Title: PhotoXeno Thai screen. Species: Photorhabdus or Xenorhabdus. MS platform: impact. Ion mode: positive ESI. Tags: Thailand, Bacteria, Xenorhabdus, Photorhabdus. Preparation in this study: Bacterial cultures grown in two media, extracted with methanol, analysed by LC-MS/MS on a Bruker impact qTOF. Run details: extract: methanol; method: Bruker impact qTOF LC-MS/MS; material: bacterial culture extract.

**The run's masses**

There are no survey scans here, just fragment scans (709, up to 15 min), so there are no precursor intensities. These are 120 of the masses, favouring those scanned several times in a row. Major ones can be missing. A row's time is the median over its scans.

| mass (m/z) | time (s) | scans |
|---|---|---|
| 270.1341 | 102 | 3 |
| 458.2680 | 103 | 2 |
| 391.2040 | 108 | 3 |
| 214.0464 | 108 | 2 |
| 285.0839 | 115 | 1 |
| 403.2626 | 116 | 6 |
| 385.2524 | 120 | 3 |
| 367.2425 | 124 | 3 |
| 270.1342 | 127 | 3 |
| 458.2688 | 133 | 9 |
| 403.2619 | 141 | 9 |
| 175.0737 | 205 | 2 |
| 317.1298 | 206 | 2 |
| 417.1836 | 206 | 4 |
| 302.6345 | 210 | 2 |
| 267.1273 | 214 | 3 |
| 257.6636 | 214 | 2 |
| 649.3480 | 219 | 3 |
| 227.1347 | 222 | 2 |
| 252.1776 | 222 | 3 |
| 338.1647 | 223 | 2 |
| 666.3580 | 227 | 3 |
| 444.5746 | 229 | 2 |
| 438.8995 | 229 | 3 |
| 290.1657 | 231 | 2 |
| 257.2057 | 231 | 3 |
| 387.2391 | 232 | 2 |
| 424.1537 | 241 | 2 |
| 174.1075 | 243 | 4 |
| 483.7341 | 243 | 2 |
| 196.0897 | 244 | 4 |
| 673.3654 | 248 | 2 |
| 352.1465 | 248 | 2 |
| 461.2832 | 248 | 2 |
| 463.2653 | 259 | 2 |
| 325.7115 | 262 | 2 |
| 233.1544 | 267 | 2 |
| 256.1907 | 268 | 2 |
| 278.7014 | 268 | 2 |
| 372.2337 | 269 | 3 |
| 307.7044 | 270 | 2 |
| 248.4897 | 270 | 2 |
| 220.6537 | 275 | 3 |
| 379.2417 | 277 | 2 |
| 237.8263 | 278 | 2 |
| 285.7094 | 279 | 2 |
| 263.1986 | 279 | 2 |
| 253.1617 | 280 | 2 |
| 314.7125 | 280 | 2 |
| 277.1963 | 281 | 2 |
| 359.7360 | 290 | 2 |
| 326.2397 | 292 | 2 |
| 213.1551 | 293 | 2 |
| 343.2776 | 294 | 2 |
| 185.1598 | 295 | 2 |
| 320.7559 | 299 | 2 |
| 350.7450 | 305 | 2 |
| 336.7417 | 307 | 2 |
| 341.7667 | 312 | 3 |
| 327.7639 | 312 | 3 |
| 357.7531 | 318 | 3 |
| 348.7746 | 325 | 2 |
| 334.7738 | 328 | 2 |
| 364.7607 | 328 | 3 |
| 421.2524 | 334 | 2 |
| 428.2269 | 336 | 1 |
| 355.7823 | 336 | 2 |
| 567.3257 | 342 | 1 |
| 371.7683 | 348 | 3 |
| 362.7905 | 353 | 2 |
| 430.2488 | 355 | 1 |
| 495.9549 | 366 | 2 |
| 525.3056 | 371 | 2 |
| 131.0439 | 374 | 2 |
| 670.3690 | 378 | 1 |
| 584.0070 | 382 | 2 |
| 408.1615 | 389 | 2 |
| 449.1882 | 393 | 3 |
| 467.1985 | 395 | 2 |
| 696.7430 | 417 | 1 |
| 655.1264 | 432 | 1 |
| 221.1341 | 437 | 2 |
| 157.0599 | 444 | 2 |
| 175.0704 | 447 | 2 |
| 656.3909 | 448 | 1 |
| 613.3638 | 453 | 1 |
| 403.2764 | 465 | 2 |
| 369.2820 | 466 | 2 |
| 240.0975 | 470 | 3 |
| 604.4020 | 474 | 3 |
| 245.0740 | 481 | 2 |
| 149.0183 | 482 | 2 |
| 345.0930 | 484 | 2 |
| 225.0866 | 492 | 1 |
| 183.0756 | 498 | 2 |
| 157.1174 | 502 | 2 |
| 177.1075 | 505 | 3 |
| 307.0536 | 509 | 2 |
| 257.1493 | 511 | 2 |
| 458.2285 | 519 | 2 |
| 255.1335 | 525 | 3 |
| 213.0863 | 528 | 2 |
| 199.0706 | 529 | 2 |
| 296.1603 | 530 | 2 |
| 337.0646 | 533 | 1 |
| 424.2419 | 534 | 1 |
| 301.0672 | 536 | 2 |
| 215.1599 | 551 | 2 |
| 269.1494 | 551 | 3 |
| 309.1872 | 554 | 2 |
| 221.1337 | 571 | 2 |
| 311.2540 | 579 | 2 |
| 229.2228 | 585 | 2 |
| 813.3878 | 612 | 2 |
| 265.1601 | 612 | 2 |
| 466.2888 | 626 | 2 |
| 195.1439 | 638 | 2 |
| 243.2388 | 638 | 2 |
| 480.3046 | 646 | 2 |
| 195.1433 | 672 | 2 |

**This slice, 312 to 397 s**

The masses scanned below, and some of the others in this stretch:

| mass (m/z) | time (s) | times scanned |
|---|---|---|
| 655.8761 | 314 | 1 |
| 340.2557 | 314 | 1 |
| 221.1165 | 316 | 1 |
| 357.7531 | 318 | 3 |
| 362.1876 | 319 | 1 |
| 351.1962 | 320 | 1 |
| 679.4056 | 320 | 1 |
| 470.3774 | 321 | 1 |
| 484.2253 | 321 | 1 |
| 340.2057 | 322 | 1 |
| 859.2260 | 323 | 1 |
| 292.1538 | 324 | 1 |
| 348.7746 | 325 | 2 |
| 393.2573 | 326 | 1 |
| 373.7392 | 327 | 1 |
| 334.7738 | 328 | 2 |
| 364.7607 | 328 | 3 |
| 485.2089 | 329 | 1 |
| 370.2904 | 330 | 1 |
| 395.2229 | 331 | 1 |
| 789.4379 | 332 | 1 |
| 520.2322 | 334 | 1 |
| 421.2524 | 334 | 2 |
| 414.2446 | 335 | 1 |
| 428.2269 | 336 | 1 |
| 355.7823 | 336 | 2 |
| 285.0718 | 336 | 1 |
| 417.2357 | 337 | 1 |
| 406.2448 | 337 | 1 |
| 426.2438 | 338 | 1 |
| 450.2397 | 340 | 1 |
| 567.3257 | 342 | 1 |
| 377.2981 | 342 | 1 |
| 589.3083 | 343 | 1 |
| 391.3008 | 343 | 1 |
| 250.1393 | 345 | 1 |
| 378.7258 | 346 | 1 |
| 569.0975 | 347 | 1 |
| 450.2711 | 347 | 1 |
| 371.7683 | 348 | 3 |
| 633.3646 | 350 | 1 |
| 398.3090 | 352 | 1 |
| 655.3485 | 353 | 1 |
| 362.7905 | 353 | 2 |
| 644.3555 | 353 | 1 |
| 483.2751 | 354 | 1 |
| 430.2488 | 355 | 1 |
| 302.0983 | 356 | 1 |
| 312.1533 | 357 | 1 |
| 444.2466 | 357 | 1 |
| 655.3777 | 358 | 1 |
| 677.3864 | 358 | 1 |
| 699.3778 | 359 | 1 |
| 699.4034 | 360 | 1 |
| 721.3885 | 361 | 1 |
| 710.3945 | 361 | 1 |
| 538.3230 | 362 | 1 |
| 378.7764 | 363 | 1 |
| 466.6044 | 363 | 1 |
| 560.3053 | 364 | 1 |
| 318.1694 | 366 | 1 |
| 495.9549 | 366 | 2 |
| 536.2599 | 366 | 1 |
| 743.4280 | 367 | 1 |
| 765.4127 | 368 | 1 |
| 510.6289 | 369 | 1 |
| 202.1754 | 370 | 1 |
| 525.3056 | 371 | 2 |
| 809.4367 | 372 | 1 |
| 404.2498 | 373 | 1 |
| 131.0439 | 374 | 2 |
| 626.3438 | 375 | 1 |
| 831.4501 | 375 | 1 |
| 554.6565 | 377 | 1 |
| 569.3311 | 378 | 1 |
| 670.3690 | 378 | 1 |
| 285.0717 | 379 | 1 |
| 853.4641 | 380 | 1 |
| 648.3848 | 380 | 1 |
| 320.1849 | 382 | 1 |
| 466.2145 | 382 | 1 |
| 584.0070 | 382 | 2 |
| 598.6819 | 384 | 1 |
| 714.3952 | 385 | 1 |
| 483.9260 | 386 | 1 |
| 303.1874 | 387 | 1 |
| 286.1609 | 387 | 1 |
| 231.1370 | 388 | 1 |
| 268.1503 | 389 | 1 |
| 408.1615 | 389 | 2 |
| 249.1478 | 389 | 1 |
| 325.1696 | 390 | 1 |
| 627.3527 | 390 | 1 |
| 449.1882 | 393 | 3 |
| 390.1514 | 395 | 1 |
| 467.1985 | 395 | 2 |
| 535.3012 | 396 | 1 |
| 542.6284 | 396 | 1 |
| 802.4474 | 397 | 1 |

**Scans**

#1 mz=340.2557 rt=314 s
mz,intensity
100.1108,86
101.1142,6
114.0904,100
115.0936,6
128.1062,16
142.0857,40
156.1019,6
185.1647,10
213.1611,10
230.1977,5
Small ions: 100.1108 C6H14N+. Candidate ion formulas, none certain: C18H34N3O3+, score 0.22.

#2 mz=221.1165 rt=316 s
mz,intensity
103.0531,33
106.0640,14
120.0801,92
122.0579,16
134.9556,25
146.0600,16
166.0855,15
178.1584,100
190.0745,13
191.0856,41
Losses from the precursor: CH5N to 190.0745.

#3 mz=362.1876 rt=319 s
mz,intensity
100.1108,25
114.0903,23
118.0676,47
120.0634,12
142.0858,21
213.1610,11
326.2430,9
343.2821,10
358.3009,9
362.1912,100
Small ions: 120.0634 C4H10NO3+, 100.1108 C6H14N+.

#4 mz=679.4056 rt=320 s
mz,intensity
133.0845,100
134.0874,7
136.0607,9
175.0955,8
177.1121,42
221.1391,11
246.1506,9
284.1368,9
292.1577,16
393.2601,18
Likely HO-PEG15-OH, OCCOCCOCCOCCOCCOCCOCCOCCOCCOCCOCCOCCOCCOCCOCCO (C30H62O16, [M+H]+). (p = 0.83). Likely class: Organooxygen compounds.
Candidates for C30H62O16 [M+H]+, with the chance of each:
- HO-PEG15-OH, OCCOCCOCCOCCOCCOCCOCCOCCOCCOCCOCCOCCOCCOCCOCCO, p=0.83
- not listed, p=0.17
Annotated peaks:
- 221.1391 = C10H21O5+ (*CCOCCOCCOCCOCCO)
- 177.1121 = C8H17O4+ (*CCOCCOCCOCCO)
- 175.0955 = C8H15O4+
- 133.0845 = C6H13O3+ (*CCOCCOCCO)

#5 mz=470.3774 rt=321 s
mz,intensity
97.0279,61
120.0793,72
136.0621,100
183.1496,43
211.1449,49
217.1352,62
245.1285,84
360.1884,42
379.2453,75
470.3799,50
No annotation.

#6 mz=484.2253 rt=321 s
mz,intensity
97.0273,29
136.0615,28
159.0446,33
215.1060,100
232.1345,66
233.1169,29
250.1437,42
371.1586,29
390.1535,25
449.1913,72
Likely formula C22H30N2O9 ([M+NH4]+, ion C22H34N3O9+). (p = 0.89).
Annotated peaks:
- 449.1913 = C22H29N2O8+ loss of H2O + NH3
- 390.1535 = C20H24NO7+
- 371.1586 = C20H23N2O5+
- 250.1437 = C14H20NO3+
- 233.1169 = C14H17O3+
- 232.1345 = C14H18NO2+
- 215.1060 = C14H15O2+
- 159.0446 = C10H7O2+
- 97.0273 = C5H5O2+

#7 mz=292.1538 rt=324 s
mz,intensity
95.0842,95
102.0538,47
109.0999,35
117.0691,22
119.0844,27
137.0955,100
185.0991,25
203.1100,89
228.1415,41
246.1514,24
Likely formula C13H25NO4S ([M+H]+, ion C13H26NO4S+). (p = 0.83).
Candidates for C13H25NO4S [M+H]+, with the chance of each:
- NC(CCSCCCCCCCCC(=O)O)C(=O)O (in silico), p=0.15
- not listed, p=0.85
Annotated peaks:
- 246.1514 = C12H24NO2S+ loss of CH2O2
- 228.1415 = C12H22NOS+ loss of CH2O2 + H2O
- 203.1100 = C10H19O2S+ loss of C3H7NO2
- 185.0991 = C10H17OS+
- 137.0955 = C9H13O+
- 119.0844 = C9H11+
- 117.0691 = C9H9+
- 109.0999 = C8H13+
- 102.0538 = C4H8NO2+
- 95.0842 = C7H11+

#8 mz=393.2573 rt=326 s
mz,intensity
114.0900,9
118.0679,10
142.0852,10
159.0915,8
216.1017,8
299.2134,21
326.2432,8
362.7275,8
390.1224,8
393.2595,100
Unassigned.

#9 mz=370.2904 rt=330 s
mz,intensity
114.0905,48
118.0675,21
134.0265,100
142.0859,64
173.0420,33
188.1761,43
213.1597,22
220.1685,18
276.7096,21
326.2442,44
Best ion formula, uncertain: C21H40NO4+. This scan alone may not settle the call.

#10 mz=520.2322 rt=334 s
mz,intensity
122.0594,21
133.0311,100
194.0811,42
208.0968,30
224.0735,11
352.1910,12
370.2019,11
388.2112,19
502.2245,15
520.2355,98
Losses from the precursor: H2O to 502.2245. Candidate ion formulas, none certain: C27H38NO7S+, score 0.56. Assuming C27H38NO7S+: assigned ions: 502.2245 C27H36NO6S+, 133.0311 C5H9O2S+, 122.0594 C7H8NO+.

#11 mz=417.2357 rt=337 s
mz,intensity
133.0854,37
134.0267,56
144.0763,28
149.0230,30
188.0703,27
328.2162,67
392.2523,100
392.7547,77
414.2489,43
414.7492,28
Best ion formula, uncertain: C23H33N2O5+. This scan alone may not settle the call. Much of the strong signal is not assigned to this ion.

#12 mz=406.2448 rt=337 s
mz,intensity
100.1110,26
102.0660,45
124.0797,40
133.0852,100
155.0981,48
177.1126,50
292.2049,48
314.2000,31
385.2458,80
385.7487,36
Small ions: 100.1110 C6H14N+.

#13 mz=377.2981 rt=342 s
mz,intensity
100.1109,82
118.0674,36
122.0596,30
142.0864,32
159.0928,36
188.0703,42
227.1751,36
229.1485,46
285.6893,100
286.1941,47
Small ions: 100.1109 C6H14N+.

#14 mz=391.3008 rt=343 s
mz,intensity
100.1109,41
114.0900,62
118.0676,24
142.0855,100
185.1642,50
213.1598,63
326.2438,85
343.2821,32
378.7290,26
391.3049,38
Small ions: 100.1109 C6H14N+.

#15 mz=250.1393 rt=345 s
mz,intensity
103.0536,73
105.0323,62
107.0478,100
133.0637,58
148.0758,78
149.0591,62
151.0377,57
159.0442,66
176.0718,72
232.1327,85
Ion formula C14H20NO3+; adduct and structure open. This scan alone may not settle the call. (p = 0.96).
Annotated peaks:
- 232.1327 = C14H18NO2+ loss of H2O
- 151.0377 = C8H7O3+ loss of C6H13N
- 149.0591 = C9H9O2+
- 148.0758 = C9H10NO+
- 133.0637 = C9H9O+
- 107.0478 = C7H7O+
- 105.0323 = C7H5O+
- 103.0536 = C8H7+

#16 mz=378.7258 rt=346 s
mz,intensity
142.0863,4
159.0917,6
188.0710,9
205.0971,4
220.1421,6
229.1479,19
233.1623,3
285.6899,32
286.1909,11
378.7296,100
No annotation.

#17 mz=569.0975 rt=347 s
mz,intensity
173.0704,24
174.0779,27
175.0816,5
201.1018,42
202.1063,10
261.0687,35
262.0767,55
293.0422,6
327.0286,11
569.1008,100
Best ion formula, uncertain: C30H19ClFN4O5+. (p = 0.51)

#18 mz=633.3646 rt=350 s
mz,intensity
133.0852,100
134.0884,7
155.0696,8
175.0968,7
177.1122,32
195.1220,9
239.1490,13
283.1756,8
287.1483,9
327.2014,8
Best ion formula, uncertain: C28H57O15+. This scan alone may not settle the call. (p = 0.65).
Candidates for C28H56O15 [M+H]+, with the chance of each:
- COC(=O)CCOCCOCCOCCOCCOCCOCCOCCOCCOCCOCCOCCOCCO, p=0.24
- CC(=O)OCCOCCOCCOCCOCCOCCOCCOCCOCCOCCOCCOCCOCCO, p=0.06
- not listed, p=0.70
Annotated peaks:
- 327.2014 = C14H31O8+
- 287.1483 = C14H23O6+
- 283.1756 = C12H27O7+
- 239.1490 = C10H23O6+
- 195.1220 = C8H19O5+
- 177.1122 = C8H17O4+
- 175.0968 = C8H15O4+
- 155.0696 = C8H11O3+
- 133.0852 = C6H13O3+

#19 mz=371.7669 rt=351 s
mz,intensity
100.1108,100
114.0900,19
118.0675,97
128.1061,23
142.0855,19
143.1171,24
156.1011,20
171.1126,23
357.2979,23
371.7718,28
Small ions: 100.1108 C6H14N+.

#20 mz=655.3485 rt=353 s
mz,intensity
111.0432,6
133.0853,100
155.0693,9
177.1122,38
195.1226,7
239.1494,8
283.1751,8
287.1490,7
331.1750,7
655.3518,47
Likely formula C30H54O15 ([M+H]+, ion C30H55O15+). (p = 0.73).
Annotated peaks:
- 655.3518 = C30H55O15+ (precursor)
- 331.1750 = C16H27O7+
- 287.1490 = C14H23O6+
- 283.1751 = C12H27O7+
- 239.1494 = C10H23O6+
- 195.1226 = C8H19O5+
- 177.1122 = C8H17O4+
- 155.0693 = C8H11O3+
- 133.0853 = C6H13O3+
- 111.0432 = C6H7O2+

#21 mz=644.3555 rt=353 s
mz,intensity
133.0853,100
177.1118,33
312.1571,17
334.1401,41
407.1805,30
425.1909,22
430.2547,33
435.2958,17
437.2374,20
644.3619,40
Candidate ion formulas, none certain: C39H50NO7+, score 0.09.

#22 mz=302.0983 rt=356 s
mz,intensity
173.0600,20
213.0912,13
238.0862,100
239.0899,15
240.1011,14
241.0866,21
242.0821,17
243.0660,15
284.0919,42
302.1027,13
Reads as metal adduct ion. (p = 0.71)

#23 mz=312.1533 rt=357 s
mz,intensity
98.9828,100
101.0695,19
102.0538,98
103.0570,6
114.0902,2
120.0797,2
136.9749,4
Small ions: 102.0538 C4H8NO2+, 101.0695 C4H9N2O+.

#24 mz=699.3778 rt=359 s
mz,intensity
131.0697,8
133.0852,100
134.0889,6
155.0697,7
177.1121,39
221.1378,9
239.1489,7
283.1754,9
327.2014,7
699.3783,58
Candidate ion formulas, none certain: C32H59O16+, score 0.26.

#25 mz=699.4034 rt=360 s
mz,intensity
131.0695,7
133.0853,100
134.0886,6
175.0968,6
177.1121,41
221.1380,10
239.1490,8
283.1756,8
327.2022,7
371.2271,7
Candidate ion formulas, none certain: C40H59O10+, score 0.24.

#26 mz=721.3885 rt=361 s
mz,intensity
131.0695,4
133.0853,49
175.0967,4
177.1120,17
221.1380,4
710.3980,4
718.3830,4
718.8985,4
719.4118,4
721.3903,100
Candidate ion formulas, none certain: C42H57O10+, score 0.13.

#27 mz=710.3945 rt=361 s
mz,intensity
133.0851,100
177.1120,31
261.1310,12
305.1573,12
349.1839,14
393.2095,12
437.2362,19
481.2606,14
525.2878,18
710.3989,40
Candidate ion formulas, none certain: C33H60NO15+, score 0.22.

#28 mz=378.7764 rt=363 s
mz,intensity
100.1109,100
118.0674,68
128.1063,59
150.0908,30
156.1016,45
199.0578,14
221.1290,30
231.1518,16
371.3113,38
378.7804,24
Small ions: 100.1109 C6H14N+.

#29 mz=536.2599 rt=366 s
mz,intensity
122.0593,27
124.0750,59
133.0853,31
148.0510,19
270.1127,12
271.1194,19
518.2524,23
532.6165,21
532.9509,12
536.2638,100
Losses from the precursor: H2O to 518.2524. Candidate ion formulas, none certain: C31H38NO7+, score 0.57; C29H39NNaO7+, score 0.35. Assuming C31H38NO7+: assigned product ions: 518.2524 C31H36NO6+, 270.1127 C16H16NO3+, 124.0750 C7H10NO+, 122.0593 C7H8NO+.

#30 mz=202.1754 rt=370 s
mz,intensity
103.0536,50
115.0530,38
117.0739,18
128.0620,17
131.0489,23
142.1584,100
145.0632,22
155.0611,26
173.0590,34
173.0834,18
Not annotated.

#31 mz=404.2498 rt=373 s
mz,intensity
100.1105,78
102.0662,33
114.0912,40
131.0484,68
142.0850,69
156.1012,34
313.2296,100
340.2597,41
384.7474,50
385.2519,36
Small ions: 100.1105 C6H14N+.

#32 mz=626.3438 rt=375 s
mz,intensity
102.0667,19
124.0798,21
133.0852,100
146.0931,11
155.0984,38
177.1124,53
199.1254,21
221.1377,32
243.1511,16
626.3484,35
Best ion formula, uncertain: C30H53NNaO11+. Another ion of the same compound would help confirm this. (p = 0.78).
Annotated peaks:
- 626.3484 = C30H53NNaO11+ (precursor)
- 221.1377 = C10H21O5+
- 177.1124 = C8H17O4+
- 146.0931 = C8H13NNa+
- 133.0852 = C6H13O3+

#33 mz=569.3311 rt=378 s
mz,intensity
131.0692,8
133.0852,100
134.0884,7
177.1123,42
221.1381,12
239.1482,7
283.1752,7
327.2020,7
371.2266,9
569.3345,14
Best ion formula, uncertain: C31H45N4O6+. Another ion of the same compound would help confirm this. (p = 0.53).
Annotated peaks:
- 569.3345 = C31H45N4O6+ (precursor)
- 283.1752 = C13H23N4O3+
- 131.0692 = C6H11O3+

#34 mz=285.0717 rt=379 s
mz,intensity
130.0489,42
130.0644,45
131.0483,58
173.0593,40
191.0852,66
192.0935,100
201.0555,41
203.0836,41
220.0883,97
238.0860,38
Unassigned.

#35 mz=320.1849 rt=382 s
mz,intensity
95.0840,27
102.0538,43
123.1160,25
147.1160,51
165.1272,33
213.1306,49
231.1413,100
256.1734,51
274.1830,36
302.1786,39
Likely formula C15H29NO4S ([M+H]+, ion C15H30NO4S+). (p = 0.81).
Candidates for C15H29NO4S [M+H]+, with the chance of each:
- NC(CCSCCCCCCCCCCC(=O)O)C(=O)O (in silico), p=0.11
- NC(CSCCCCCCCCCCCC(=O)O)C(=O)O (in silico), p=0.04
- not listed, p=0.85
Annotated peaks:
- 302.1786 = C15H28NO3S+ loss of H2O
- 274.1830 = C14H28NO2S+ loss of CH2O2
- 256.1734 = C14H26NOS+ loss of CH2O2 + H2O
- 231.1413 = C12H23O2S+ loss of C3H7NO2
- 213.1306 = C12H21OS+
- 165.1272 = C11H17O+
- 147.1160 = C11H15+
- 123.1160 = C9H15+
- 102.0538 = C4H8NO2+
- 95.0840 = C7H11+

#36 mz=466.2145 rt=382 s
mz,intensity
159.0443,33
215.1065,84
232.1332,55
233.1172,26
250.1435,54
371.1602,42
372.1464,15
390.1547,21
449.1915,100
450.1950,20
Tentatively CC(=O)NC1CC(=O)OC1C(O)C(=O)NC(CC(C)C)C1Cc2cccc(O)c2C(=O)O1 or a related isomer (C22H28N2O8, [M+NH4]+). (p = 0.51).
Candidates, with the chance of each:
- CC(=O)NC1CC(=O)OC1C(O)C(=O)NC(CC(C)C)C1Cc2cccc(O)c2C(=O)O1 as [M+NH4]+, p=0.38
- CC(=O)NC(CC(N)=O)C(O)C(O)C(=O)NC(CC(C)C)C1Cc2cccc(O)c2C(=O)O1 as [M+H]+, p=0.14
- not listed, p=0.48
Annotated peaks:
- 449.1915 = C22H29N2O8+ loss of NH3
- 390.1547 = C20H24NO7+ loss of C2H8N2O
- 372.1464 = C20H22NO6+
- 371.1602 = C20H23N2O5+
- 250.1435 = C14H20NO3+
- 233.1172 = C14H17O3+
- 232.1332 = C14H18NO2+
- 215.1065 = C14H15O2+
- 159.0443 = C10H7O2+

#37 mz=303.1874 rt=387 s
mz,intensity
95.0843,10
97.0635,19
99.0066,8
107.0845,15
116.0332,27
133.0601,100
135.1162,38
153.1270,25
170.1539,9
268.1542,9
Likely formula C14H26N2O5 ([M+H]+, ion C14H27N2O5+). This scan alone may not settle the call. (p = 0.85).
Annotated peaks:
- 268.1542 = C14H22NO4+ loss of H2O + NH3
- 170.1539 = C10H20NO+
- 153.1270 = C10H17O+
- 135.1162 = C10H15+
- 133.0601 = C4H9N2O3+
- 116.0332 = C4H6NO3+
- 107.0845 = C8H11+
- 99.0066 = C4H3O3+
- 97.0635 = C6H9O+
- 95.0843 = C7H11+

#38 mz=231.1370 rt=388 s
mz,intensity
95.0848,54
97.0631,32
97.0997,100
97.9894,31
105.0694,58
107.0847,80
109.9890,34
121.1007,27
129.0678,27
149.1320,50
Best ion formula, uncertain: C15H19O2+. (p = 0.86).
Candidates, with the chance of each:
- Eremanthin, C=C1C(=O)OC2C1CC=C(C)C1CCC(=C)C12 as [M+H]+, p=0.07
- Atractylenolide III, C=C1CCCC2(C)CC3(O)OC(=O)C(C)=C3CC12 as [M+H-H2O]+, p=0.05
- not listed, p=0.88
Annotated peaks:
- 149.1320 = C11H17+ loss of C4H2O2
- 129.0678 = C10H9+
- 121.1007 = C9H13+
- 107.0847 = C8H11+
- 105.0694 = C8H9+
- 97.0997 = C7H13+
- 97.0631 = C6H9O+
- 95.0848 = C7H11+

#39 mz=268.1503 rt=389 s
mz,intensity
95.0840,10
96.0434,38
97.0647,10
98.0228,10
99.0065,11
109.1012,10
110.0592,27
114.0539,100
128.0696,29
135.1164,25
Small ions: 109.1012 C8H13+. Candidate ion formulas, none certain: C14H22NO4+, score 0.18.

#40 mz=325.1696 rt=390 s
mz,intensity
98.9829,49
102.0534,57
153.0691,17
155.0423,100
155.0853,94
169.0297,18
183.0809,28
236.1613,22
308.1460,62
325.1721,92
Appears at about the same time as scan 37, and the two masses fit one molecule, C14H26N2O5, as [M+H]+ there and [M+Na]+ here. The ion is then C14H26N2NaO5+.
Candidates for C14H26N2O5 [M+Na]+, with the chance of each:
- 3-hydroxydecanoyl asparagine, CCCCCCCC(O)CC(=O)NC(CC(N)=O)C(=O)O (in silico), p=0.15
- not listed, p=0.85
Annotated peaks:
- 325.1721 = C14H26N2NaO5+ (precursor)
- 308.1460 = C14H23NNaO5+ loss of NH3
- 183.0809 = C13H11O+
- 155.0853 = C12H11+
- 155.0423 = C4H8N2NaO3+
- 153.0691 = C12H9+
- 102.0534 = C4H8NO2+

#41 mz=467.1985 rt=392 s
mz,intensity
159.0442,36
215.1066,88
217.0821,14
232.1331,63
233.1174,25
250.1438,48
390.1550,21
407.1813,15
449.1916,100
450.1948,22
Likely formula C22H30N2O9 ([M+H]+, ion C22H31N2O9+). (p = 0.99).
Annotated peaks:
- 449.1916 = C22H29N2O8+ loss of H2O
- 407.1813 = C20H27N2O7+ loss of C2H4O2
- 390.1550 = C20H24NO7+ loss of C2H7NO2
- 250.1438 = C14H20NO3+
- 233.1174 = C14H17O3+
- 232.1331 = C14H18NO2+
- 215.1066 = C14H15O2+
- 159.0442 = C10H7O2+

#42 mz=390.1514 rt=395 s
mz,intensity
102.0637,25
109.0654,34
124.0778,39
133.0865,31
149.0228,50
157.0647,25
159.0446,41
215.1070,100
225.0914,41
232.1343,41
Best ion formula, uncertain: C20H24NO7+. (p = 0.82).
Candidates for C20H23NO7 [M+H]+, with the chance of each:
- AI-77-F, CC(C)CC(NC(=O)C(O)C1C=CC(=O)O1)C1Cc2cccc(O)c2C(=O)O1, p=0.19
- not listed, p=0.81
Annotated peaks:
- 232.1343 = C14H18NO2+
- 225.0914 = C15H13O2+
- 215.1070 = C14H15O2+
- 159.0446 = C10H7O2+
- 157.0647 = C11H9O+
- 149.0228 = C8H5O3+
- 133.0865 = C6H13O3+
- 109.0654 = C7H9O+

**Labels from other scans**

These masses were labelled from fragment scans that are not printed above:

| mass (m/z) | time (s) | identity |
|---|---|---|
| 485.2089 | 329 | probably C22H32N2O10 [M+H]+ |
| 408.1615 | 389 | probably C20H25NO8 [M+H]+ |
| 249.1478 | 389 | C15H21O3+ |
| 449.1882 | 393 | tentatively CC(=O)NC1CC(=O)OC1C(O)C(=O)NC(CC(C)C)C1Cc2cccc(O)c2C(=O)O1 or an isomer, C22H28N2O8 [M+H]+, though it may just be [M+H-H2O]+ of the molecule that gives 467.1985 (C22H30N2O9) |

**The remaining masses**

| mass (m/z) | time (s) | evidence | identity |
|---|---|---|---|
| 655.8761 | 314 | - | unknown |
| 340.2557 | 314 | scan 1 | unknown |
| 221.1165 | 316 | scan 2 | unknown |
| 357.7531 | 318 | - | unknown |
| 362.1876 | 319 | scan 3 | unknown |
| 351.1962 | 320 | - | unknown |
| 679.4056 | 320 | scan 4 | likely HO-PEG15-OH, C30H62O16 [M+H]+, usually a lab contaminant |
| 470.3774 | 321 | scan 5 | unknown |
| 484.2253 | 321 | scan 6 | probably C22H30N2O9 [M+NH4]+ |
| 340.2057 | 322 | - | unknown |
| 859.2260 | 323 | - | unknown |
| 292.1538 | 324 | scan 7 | probably C13H25NO4S [M+H]+ |
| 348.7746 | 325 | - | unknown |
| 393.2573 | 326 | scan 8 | unknown |
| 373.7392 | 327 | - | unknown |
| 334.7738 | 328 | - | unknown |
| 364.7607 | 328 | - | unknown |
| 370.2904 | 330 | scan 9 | tentatively C21H40NO4+ |
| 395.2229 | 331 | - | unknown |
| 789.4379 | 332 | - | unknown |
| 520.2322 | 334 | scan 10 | unknown |
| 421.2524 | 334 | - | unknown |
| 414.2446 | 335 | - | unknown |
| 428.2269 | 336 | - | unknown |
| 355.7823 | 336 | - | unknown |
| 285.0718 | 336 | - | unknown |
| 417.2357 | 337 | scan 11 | tentatively C23H33N2O5+ (the spectrum may be mixed) |
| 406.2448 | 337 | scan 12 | unknown |
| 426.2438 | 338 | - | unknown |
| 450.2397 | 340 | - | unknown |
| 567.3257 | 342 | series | likely an ethoxylated polymer, in a series with steps of C2H4O |
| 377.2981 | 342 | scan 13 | unknown |
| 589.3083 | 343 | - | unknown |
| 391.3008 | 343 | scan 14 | unknown |
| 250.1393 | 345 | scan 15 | probably C14H20NO3+ |
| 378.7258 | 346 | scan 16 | unknown |
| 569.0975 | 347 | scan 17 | tentatively C30H19ClFN4O5+ |
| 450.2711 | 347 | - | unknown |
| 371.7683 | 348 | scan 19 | unknown |
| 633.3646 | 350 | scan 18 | tentatively C28H57O15+, in a PEG-type series, so probably a contaminant |
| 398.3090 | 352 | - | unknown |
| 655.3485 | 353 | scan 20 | probably C30H54O15 [M+H]+ |
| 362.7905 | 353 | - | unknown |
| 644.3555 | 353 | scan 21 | unknown |
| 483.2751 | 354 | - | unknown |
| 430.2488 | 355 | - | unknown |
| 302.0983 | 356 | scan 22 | probably a metal adduct ion |
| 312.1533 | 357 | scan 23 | unknown |
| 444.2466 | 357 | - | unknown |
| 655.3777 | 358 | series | likely an ethoxylated polymer, in a series with steps of C2H4O |
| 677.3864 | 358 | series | likely an ethoxylated polymer, in a series with steps of C2H4O |
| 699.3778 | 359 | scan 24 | unknown |
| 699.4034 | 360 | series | likely an ethoxylated polymer, in a series with steps of C2H4O |
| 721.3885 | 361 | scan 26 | unknown |
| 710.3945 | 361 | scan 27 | unknown |
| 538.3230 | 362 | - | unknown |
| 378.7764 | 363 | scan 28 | unknown |
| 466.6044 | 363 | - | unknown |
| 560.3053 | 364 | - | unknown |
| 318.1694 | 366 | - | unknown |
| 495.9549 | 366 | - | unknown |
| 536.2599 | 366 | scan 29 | unknown |
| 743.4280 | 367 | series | likely an ethoxylated polymer, in a series with steps of C2H4O |
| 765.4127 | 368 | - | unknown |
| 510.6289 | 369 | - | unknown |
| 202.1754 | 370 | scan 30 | unknown |
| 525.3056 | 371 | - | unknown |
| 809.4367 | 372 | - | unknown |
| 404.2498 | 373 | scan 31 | unknown |
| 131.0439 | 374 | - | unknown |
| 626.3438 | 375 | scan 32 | tentatively C30H53NNaO11+, in a PEG-type series, so probably a contaminant |
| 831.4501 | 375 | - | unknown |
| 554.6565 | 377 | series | likely an ethoxylated polymer, in a series with steps of C2H4O |
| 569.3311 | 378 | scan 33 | tentatively C31H45N4O6+ |
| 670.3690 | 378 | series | likely an ethoxylated polymer, in a series with steps of C2H4O |
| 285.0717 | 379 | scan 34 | unknown |
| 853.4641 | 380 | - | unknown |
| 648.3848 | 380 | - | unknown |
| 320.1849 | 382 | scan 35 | probably C15H29NO4S [M+H]+ |
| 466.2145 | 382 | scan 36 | tentatively CC(=O)NC1CC(=O)OC1C(O)C(=O)NC(CC(C)C)C1Cc2cccc(O)c2C(=O)O1 or an isomer, C22H28N2O8 [M+NH4]+ |
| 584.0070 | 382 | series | likely an ethoxylated polymer, in a series with steps of C2H4O |
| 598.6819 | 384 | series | likely an ethoxylated polymer, in a series with steps of C2H4O |
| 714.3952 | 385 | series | likely an ethoxylated polymer, in a series with steps of C2H4O |
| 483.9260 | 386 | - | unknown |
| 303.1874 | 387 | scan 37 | probably C14H26N2O5 [M+H]+ |
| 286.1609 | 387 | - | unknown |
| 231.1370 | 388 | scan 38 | tentatively C15H19O2+ |
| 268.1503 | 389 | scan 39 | unknown |
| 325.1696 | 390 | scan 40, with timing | probably [M+Na]+ of the molecule that gives 303.1874 (C14H26N2O5) |
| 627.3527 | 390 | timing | probably [2M+Na]+ of the molecule that gives 303.1874 (C14H26N2O5) |
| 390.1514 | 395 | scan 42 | tentatively C20H24NO7+ |
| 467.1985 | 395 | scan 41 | probably C22H30N2O9 [M+H]+ |
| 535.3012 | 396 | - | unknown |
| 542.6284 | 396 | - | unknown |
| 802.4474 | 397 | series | likely an ethoxylated polymer, in a series with steps of C2H4O |

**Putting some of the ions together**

- At 387 s, 3 masses probably come from one molecule, C14H26N2O5: 303.1874 [M+H]+, 325.1696 [M+Na]+ and 627.3527 [2M+Na]+.